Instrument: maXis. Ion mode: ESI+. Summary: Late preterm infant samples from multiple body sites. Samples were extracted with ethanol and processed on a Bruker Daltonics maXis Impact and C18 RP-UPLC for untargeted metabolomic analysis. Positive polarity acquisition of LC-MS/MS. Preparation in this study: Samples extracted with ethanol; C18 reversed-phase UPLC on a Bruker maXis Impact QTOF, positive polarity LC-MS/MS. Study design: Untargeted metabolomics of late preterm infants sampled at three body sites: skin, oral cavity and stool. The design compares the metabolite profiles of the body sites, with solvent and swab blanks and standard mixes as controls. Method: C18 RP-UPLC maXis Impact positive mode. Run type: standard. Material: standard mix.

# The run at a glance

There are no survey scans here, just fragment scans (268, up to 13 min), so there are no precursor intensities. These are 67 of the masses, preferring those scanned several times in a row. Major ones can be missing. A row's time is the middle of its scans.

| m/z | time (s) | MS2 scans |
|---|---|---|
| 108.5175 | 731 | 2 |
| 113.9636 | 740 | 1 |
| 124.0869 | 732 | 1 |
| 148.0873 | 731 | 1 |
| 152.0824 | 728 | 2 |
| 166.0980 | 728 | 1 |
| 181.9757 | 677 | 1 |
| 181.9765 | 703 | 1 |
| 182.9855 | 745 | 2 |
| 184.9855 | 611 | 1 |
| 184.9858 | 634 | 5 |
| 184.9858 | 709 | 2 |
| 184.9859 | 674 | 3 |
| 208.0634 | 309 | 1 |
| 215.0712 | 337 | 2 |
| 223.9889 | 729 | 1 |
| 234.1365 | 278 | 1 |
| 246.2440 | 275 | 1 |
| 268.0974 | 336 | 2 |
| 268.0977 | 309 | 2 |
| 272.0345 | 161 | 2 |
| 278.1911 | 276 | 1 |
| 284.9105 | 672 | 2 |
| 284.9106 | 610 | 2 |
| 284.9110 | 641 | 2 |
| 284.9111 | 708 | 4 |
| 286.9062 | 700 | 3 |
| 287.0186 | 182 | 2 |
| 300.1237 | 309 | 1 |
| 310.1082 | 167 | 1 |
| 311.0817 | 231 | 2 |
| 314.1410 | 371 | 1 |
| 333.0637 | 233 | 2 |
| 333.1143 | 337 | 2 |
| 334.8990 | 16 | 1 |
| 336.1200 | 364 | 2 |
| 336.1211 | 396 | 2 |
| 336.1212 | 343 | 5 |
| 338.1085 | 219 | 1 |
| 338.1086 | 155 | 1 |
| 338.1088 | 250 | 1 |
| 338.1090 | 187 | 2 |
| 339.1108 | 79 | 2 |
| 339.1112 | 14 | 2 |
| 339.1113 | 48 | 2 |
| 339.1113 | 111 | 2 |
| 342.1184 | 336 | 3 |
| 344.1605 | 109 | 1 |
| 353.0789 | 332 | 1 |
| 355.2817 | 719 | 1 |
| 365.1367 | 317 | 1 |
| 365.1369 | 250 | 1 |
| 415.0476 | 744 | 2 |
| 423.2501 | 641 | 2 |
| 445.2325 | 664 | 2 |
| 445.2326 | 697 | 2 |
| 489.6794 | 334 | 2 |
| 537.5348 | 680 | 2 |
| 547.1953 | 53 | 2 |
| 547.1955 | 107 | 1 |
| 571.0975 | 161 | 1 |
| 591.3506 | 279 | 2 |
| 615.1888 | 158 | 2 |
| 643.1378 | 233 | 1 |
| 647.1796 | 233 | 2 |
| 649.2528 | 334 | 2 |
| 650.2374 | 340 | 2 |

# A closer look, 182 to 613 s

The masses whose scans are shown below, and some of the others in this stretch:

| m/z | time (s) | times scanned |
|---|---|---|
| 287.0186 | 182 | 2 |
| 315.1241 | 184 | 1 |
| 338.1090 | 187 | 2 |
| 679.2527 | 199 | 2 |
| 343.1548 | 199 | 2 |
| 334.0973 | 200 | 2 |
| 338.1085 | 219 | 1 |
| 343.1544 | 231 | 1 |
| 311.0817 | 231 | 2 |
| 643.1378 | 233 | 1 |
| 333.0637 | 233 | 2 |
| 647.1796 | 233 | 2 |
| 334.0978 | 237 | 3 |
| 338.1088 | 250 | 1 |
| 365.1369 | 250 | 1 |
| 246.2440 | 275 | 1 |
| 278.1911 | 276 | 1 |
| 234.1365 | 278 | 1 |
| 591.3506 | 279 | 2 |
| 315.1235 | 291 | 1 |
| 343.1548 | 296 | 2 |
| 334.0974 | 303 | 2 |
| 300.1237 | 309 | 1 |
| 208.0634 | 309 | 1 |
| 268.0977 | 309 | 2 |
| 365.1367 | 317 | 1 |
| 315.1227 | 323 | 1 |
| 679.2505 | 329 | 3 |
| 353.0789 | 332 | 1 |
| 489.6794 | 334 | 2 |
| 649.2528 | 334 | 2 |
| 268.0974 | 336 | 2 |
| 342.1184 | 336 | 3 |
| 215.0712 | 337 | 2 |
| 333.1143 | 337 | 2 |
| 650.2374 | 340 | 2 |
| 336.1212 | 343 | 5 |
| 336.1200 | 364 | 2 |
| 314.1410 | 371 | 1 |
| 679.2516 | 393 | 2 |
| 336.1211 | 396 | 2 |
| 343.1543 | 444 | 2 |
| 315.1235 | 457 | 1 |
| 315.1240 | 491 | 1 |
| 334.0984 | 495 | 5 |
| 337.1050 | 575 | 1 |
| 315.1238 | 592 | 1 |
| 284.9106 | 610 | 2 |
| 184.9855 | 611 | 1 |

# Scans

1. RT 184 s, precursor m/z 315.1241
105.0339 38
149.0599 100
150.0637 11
[M+H]+ of C18H18O5; probably Diethylene glycol dibenzoate, O=C(OCCOCCOC(=O)c1ccccc1)c1ccccc1 or a near isomer. (p = 0.89).
Peak assignments:
  105.0339: C7H5O+
  149.0599: C9H9O2+
Candidates for C18H18O5 [M+H]+, with the chance of each:
  Diethylene glycol dibenzoate, O=C(OCCOCCOC(=O)c1ccccc1)c1ccccc1, p=48%
  none of these, p=52%

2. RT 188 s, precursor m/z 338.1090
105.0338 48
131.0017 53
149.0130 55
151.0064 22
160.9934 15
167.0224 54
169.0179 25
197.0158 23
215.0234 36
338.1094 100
Tentative composition C18H18NaO5+. The selected precursor is its M+1 isotope peak.

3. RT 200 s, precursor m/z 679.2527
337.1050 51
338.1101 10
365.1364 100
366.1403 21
Tentative composition C38H40NaO10+. Another ion of the same compound would help confirm this. (p = 0.83)

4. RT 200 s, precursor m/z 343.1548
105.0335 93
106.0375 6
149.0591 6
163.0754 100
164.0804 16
[M+H]+ of C20H22O5; best candidate, uncertain: Di(propylene glycol) dibenzoate, CC(COCC(C)OC(=O)c1ccccc1)OC(=O)c1ccccc1. (p = 0.61). Class: Benzene and substituted derivatives.
Peak assignments:
  105.0335: C7H5O+
  149.0591: C9H9O2+
  163.0754: C10H11O2+
Candidates for C20H22O5 [M+H]+, with the chance of each:
  Di(propylene glycol) dibenzoate, CC(COCC(C)OC(=O)c1ccccc1)OC(=O)c1ccccc1, p=61%
  2-(2-benzoyloxypropoxy)propyl benzoate, CC(COC(=O)c1ccccc1)OCC(C)OC(=O)c1ccccc1, p=11%
  3-(3-benzoyloxypropoxy)propyl benzoate, O=C(OCCCOCCCOC(=O)c1ccccc1)c1ccccc1, p=10%
  2-(1-benzoyloxypropan-2-yloxy)propyl benzoate, CC(COC(=O)c1ccccc1)OC(C)COC(=O)c1ccccc1, p=9%
  none of these, p=9%

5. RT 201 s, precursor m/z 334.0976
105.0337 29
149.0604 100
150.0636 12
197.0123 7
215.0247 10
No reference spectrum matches. Formula: undetermined.

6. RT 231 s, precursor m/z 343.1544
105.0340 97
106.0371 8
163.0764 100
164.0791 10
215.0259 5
[M+H]+ of C20H22O5; best candidate, uncertain: Di(propylene glycol) dibenzoate, CC(COCC(C)OC(=O)c1ccccc1)OC(=O)c1ccccc1. (p = 0.61). Class: Benzene and substituted derivatives.
Peak assignments:
  105.0340: C7H5O+
  163.0764: C10H11O2+
Candidates for C20H22O5 [M+H]+, with the chance of each:
  Di(propylene glycol) dibenzoate, CC(COCC(C)OC(=O)c1ccccc1)OC(=O)c1ccccc1, p=61%
  2-(2-benzoyloxypropoxy)propyl benzoate, CC(COC(=O)c1ccccc1)OCC(C)OC(=O)c1ccccc1, p=11%
  3-(3-benzoyloxypropoxy)propyl benzoate, O=C(OCCCOCCCOC(=O)c1ccccc1)c1ccccc1, p=10%
  2-(1-benzoyloxypropan-2-yloxy)propyl benzoate, CC(COC(=O)c1ccccc1)OC(C)COC(=O)c1ccccc1, p=9%
  none of these, p=9%

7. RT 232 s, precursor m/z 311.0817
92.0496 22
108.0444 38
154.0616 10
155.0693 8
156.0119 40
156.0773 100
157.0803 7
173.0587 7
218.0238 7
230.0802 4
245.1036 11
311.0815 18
[M+H]+ of C12H14N4O4S, probably Sulfadimethoxine, COc1cc(NS(=O)(=O)c2ccc(N)cc2)nc(OC)n1. (p = 0.79). Class: Benzene and substituted derivatives.
Peak assignments:
  92.0496: C6H6N+
  108.0444: C6H6NO+
  154.0616: C6H8N3O2+
  156.0119: C6H6NO2S+
  156.0773: C6H10N3O2+
  218.0238: C6H8N3O4S+ (loss of C6H7N)
  245.1036: C12H13N4O2+ (loss of H2O2S)
  311.0815: C12H15N4O4S+ precursor
Candidates for C12H14N4O4S [M+H]+, with the chance of each:
  Sulfadimethoxine, COc1cc(NS(=O)(=O)c2ccc(N)cc2)nc(OC)n1, p=79%
  sulphamoprine, COc1cc(OC)nc(NS(=O)(=O)c2ccc(N)cc2)n1, p=9%
  Sulfadoxine, COc1ncnc(NS(=O)(=O)c2ccc(N)cc2)c1OC, p=5%
  none of these, p=7%

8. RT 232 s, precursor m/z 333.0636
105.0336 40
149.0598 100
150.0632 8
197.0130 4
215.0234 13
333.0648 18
Comes out with scan 7, and together they fit one molecule, C12H14N4O4S, as [M+H]+ there and [M+Na]+ here. [M+Na]+ of C12H14N4O4S, probably Sulfadimethoxine, COc1cc(NS(=O)(=O)c2ccc(N)cc2)nc(OC)n1. (p = 0.74). Class: Benzene and substituted derivatives. Another ion of the same compound would help confirm this.
Peak assignments:
  105.0336: C7H5O+
  149.0598: C9H9O2+
  333.0648: C12H14N4NaO4S+ precursor

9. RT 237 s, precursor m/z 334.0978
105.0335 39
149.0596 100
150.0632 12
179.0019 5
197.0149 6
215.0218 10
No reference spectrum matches. Formula: undetermined.

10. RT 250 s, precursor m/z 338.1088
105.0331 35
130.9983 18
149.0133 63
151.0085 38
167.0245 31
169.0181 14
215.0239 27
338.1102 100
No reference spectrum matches. Ranked ion formulas (unconfirmed): C16H20NO5S+ 0.13.

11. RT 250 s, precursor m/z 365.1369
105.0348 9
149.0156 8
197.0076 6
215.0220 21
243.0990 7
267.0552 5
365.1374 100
Tentative composition C20H22NaO5+.

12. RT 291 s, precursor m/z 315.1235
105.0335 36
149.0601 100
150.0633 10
[M+H]+ of C18H18O5; best candidate, uncertain: Diethylene glycol dibenzoate, O=C(OCCOCCOC(=O)c1ccccc1)c1ccccc1. (p = 0.56).
Peak assignments:
  105.0335: C7H5O+
  149.0601: C9H9O2+
Candidates for C18H18O5 [M+H]+, with the chance of each:
  Diethylene glycol dibenzoate, O=C(OCCOCCOC(=O)c1ccccc1)c1ccccc1, p=56%
  none of these, p=44%

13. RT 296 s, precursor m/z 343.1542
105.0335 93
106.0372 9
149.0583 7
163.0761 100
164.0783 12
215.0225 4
[M+H]+ of C20H22O5; best candidate, uncertain: Di(propylene glycol) dibenzoate, CC(COCC(C)OC(=O)c1ccccc1)OC(=O)c1ccccc1. (p = 0.61). Class: Benzene and substituted derivatives.
Peak assignments:
  105.0335: C7H5O+
  149.0583: C9H9O2+
  163.0761: C10H11O2+
Candidates for C20H22O5 [M+H]+, with the chance of each:
  Di(propylene glycol) dibenzoate, CC(COCC(C)OC(=O)c1ccccc1)OC(=O)c1ccccc1, p=61%
  2-(2-benzoyloxypropoxy)propyl benzoate, CC(COC(=O)c1ccccc1)OCC(C)OC(=O)c1ccccc1, p=11%
  3-(3-benzoyloxypropoxy)propyl benzoate, O=C(OCCCOCCCOC(=O)c1ccccc1)c1ccccc1, p=10%
  2-(1-benzoyloxypropan-2-yloxy)propyl benzoate, CC(COC(=O)c1ccccc1)OC(C)COC(=O)c1ccccc1, p=9%
  none of these, p=9%

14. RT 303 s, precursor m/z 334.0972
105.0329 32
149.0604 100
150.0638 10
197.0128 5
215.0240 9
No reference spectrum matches. Formula: undetermined.

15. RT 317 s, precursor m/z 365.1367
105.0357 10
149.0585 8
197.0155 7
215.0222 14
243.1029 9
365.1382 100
Tentative composition C20H22NaO5+. This scan alone may not settle the call.

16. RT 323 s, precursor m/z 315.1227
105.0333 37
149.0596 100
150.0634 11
[M+H]+ of C18H18O5; best candidate, uncertain: Diethylene glycol dibenzoate, O=C(OCCOCCOC(=O)c1ccccc1)c1ccccc1. (p = 0.56).
Peak assignments:
  105.0333: C7H5O+
  149.0596: C9H9O2+
Candidates for C18H18O5 [M+H]+, with the chance of each:
  Diethylene glycol dibenzoate, O=C(OCCOCCOC(=O)c1ccccc1)c1ccccc1, p=56%
  none of these, p=44%

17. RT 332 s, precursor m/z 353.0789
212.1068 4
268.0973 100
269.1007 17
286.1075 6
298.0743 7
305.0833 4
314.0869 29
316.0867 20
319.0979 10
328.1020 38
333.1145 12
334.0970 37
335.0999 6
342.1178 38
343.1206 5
Tentative composition C18H18KO5+. Another ion of the same compound would help confirm this. Much of the strong signal is not assigned to this ion.

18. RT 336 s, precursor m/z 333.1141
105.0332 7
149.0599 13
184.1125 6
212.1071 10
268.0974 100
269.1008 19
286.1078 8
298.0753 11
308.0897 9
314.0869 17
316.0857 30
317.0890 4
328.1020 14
Reads as metal adduct ion. (p = 0.62)

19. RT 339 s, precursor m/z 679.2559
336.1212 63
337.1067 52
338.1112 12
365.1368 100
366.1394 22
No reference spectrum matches. Ranked ion formulas (unconfirmed): C31H44NaO15+ 0.09.

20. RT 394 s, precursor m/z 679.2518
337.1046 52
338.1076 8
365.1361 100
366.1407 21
Tentative composition C38H40NaO10+. Another ion of the same compound would help confirm this. (p = 0.62)

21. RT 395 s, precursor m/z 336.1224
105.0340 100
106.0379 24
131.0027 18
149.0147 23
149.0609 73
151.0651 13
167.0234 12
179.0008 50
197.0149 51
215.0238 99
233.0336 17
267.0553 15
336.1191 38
Tentative composition C18H19NNaO4+. (p = 0.60).
Peak assignments:
  105.0340: C7H5O+
  149.0609: C9H9O2+
  336.1191: C18H19NNaO4+ precursor
Candidates for C18H19NO4 [M+Na]+, with the chance of each:
  Coumarin 314, CCOC(=O)c1cc2cc3c4c(c2oc1=O)CCCN4CCC3, p=20%
  none of these, p=80%

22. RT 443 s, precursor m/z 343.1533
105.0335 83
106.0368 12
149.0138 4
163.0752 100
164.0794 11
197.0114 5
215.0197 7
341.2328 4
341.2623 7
[M+H]+ of C20H22O5; best candidate, uncertain: Di(propylene glycol) dibenzoate, CC(COCC(C)OC(=O)c1ccccc1)OC(=O)c1ccccc1. (p = 0.57). Class: Benzene and substituted derivatives. This scan alone may not settle the call.
Peak assignments:
  105.0335: C7H5O+
  163.0752: C10H11O2+
Candidates for C20H22O5 [M+H]+, with the chance of each:
  Di(propylene glycol) dibenzoate, CC(COCC(C)OC(=O)c1ccccc1)OC(=O)c1ccccc1, p=57%
  2-(2-benzoyloxypropoxy)propyl benzoate, CC(COC(=O)c1ccccc1)OCC(C)OC(=O)c1ccccc1, p=13%
  3-(3-benzoyloxypropoxy)propyl benzoate, O=C(OCCCOCCCOC(=O)c1ccccc1)c1ccccc1, p=10%
  2-(1-benzoyloxypropan-2-yloxy)propyl benzoate, CC(COC(=O)c1ccccc1)OC(C)COC(=O)c1ccccc1, p=5%
  none of these, p=15%

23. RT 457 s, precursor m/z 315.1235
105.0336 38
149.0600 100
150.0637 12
[M+H]+ of C18H18O5; probably Diethylene glycol dibenzoate, O=C(OCCOCCOC(=O)c1ccccc1)c1ccccc1 or a near isomer. (p = 0.89).
Peak assignments:
  105.0336: C7H5O+
  149.0600: C9H9O2+
Candidates for C18H18O5 [M+H]+, with the chance of each:
  Diethylene glycol dibenzoate, O=C(OCCOCCOC(=O)c1ccccc1)c1ccccc1, p=42%
  none of these, p=58%

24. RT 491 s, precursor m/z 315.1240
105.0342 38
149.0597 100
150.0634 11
[M+H]+ of C18H18O5; probably Diethylene glycol dibenzoate, O=C(OCCOCCOC(=O)c1ccccc1)c1ccccc1 or a near isomer. (p = 0.89).
Peak assignments:
  105.0342: C7H5O+
  149.0597: C9H9O2+
Candidates for C18H18O5 [M+H]+, with the chance of each:
  Diethylene glycol dibenzoate, O=C(OCCOCCOC(=O)c1ccccc1)c1ccccc1, p=42%
  none of these, p=58%

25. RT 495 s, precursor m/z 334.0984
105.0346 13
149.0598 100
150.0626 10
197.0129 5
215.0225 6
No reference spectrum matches. Formula: undetermined.

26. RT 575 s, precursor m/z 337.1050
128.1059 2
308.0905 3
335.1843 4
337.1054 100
Tentative composition C18H18NaO5+. This scan alone may not settle the call.

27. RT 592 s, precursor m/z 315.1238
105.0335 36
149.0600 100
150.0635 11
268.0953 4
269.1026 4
[M+H]+ of C18H18O5; probably Diethylene glycol dibenzoate, O=C(OCCOCCOC(=O)c1ccccc1)c1ccccc1 or a near isomer. (p = 0.89).
Peak assignments:
  105.0335: C7H5O+
  149.0600: C9H9O2+
Candidates for C18H18O5 [M+H]+, with the chance of each:
  Diethylene glycol dibenzoate, O=C(OCCOCCOC(=O)c1ccccc1)c1ccccc1, p=42%
  none of these, p=58%

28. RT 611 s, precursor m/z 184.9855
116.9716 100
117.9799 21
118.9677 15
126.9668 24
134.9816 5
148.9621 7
Reads as inorganic or metal-containing ion. (p = 0.80)

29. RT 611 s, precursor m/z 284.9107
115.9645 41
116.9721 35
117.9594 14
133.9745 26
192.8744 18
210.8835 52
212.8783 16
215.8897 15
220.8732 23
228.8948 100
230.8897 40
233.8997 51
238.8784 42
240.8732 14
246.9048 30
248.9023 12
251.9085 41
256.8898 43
Reads as inorganic or metal-containing ion. (p = 0.80)

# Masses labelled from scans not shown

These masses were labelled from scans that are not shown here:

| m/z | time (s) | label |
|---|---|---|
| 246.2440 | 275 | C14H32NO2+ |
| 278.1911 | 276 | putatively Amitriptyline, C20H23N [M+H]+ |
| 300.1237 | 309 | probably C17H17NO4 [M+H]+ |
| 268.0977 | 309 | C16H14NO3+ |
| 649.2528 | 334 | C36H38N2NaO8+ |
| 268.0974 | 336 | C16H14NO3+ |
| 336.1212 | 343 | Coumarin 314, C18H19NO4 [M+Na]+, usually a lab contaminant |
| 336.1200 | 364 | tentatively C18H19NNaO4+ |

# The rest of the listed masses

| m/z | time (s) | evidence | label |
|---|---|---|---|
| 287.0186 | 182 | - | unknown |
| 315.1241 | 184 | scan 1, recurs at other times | likely Diethylene glycol dibenzoate or an isomer, C18H18O5 [M+H]+, usually a lab contaminant (perhaps background, or a peak's tail) |
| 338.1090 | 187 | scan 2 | perhaps an isotope peak of C18H18NaO5+ |
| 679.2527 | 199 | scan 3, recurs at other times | tentatively C38H40NaO10+ (perhaps background, or a peak's tail) |
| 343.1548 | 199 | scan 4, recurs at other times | tentatively Di(propylene glycol) dibenzoate, C20H22O5 [M+H]+, usually a lab contaminant (perhaps background, or a peak's tail) |
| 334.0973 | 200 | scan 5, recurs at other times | unknown (perhaps background, or a peak's tail) |
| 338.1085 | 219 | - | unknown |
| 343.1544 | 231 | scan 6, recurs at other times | tentatively Di(propylene glycol) dibenzoate, C20H22O5 [M+H]+, usually a lab contaminant (perhaps background, or a peak's tail) |
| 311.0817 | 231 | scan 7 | likely Sulfadimethoxine, C12H14N4O4S [M+H]+, often an added standard |
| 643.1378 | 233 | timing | probably [2M+Na]+ of the molecule that gives 311.0817 (likely Sulfadimethoxine), often an added standard |
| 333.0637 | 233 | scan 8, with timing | probably [M+Na]+ of the molecule that gives 311.0817 (likely Sulfadimethoxine), often an added standard |
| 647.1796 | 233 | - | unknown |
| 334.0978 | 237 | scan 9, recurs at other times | unknown (perhaps background, or a peak's tail) |
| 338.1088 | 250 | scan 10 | unknown |
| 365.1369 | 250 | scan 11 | tentatively C20H22NaO5+ |
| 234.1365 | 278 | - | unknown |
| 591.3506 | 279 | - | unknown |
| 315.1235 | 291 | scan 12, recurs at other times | tentatively Diethylene glycol dibenzoate, C18H18O5 [M+H]+, usually a lab contaminant (perhaps background, or a peak's tail) |
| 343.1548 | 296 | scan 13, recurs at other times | tentatively Di(propylene glycol) dibenzoate, C20H22O5 [M+H]+, usually a lab contaminant (perhaps background, or a peak's tail) |
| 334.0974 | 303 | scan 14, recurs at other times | unknown (perhaps background, or a peak's tail) |
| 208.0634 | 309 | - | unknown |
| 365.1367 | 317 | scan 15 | tentatively C20H22NaO5+ |
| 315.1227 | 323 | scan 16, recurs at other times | tentatively Diethylene glycol dibenzoate, C18H18O5 [M+H]+, usually a lab contaminant (perhaps background, or a peak's tail) |
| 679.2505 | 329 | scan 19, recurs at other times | unknown (perhaps background, or a peak's tail) |
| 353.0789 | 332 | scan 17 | tentatively C18H18KO5+ (the spectrum may be mixed) |
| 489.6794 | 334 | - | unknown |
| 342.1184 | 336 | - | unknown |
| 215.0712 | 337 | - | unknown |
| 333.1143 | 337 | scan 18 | probably a metal adduct ion |
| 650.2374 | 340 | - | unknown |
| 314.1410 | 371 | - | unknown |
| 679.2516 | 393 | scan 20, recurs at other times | tentatively C38H40NaO10+ (perhaps background, or a peak's tail) |
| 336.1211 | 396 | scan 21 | tentatively C18H19NNaO4+ |
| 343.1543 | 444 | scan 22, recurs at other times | tentatively Di(propylene glycol) dibenzoate, C20H22O5 [M+H]+, usually a lab contaminant (perhaps background, or a peak's tail) |
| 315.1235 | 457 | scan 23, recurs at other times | likely Diethylene glycol dibenzoate or an isomer, C18H18O5 [M+H]+, usually a lab contaminant (perhaps background, or a peak's tail) |
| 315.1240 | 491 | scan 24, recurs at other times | likely Diethylene glycol dibenzoate or an isomer, C18H18O5 [M+H]+, usually a lab contaminant (perhaps background, or a peak's tail) |
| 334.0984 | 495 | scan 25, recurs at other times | unknown (perhaps background, or a peak's tail) |
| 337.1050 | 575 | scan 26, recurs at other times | tentatively C18H18NaO5+ (perhaps background, or a peak's tail) |
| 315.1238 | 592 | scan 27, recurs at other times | likely Diethylene glycol dibenzoate or an isomer, C18H18O5 [M+H]+, usually a lab contaminant (perhaps background, or a peak's tail) |
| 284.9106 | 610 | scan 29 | probably an inorganic or metal-containing ion |
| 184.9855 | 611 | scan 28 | probably an inorganic or metal-containing ion |

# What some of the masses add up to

- At 231 s, 3 masses probably come from one molecule, likely Sulfadimethoxine (C12H14N4O4S), often an added standard: 311.0817 [M+H]+, 333.0637 [M+Na]+ and 643.1378 [2M+Na]+.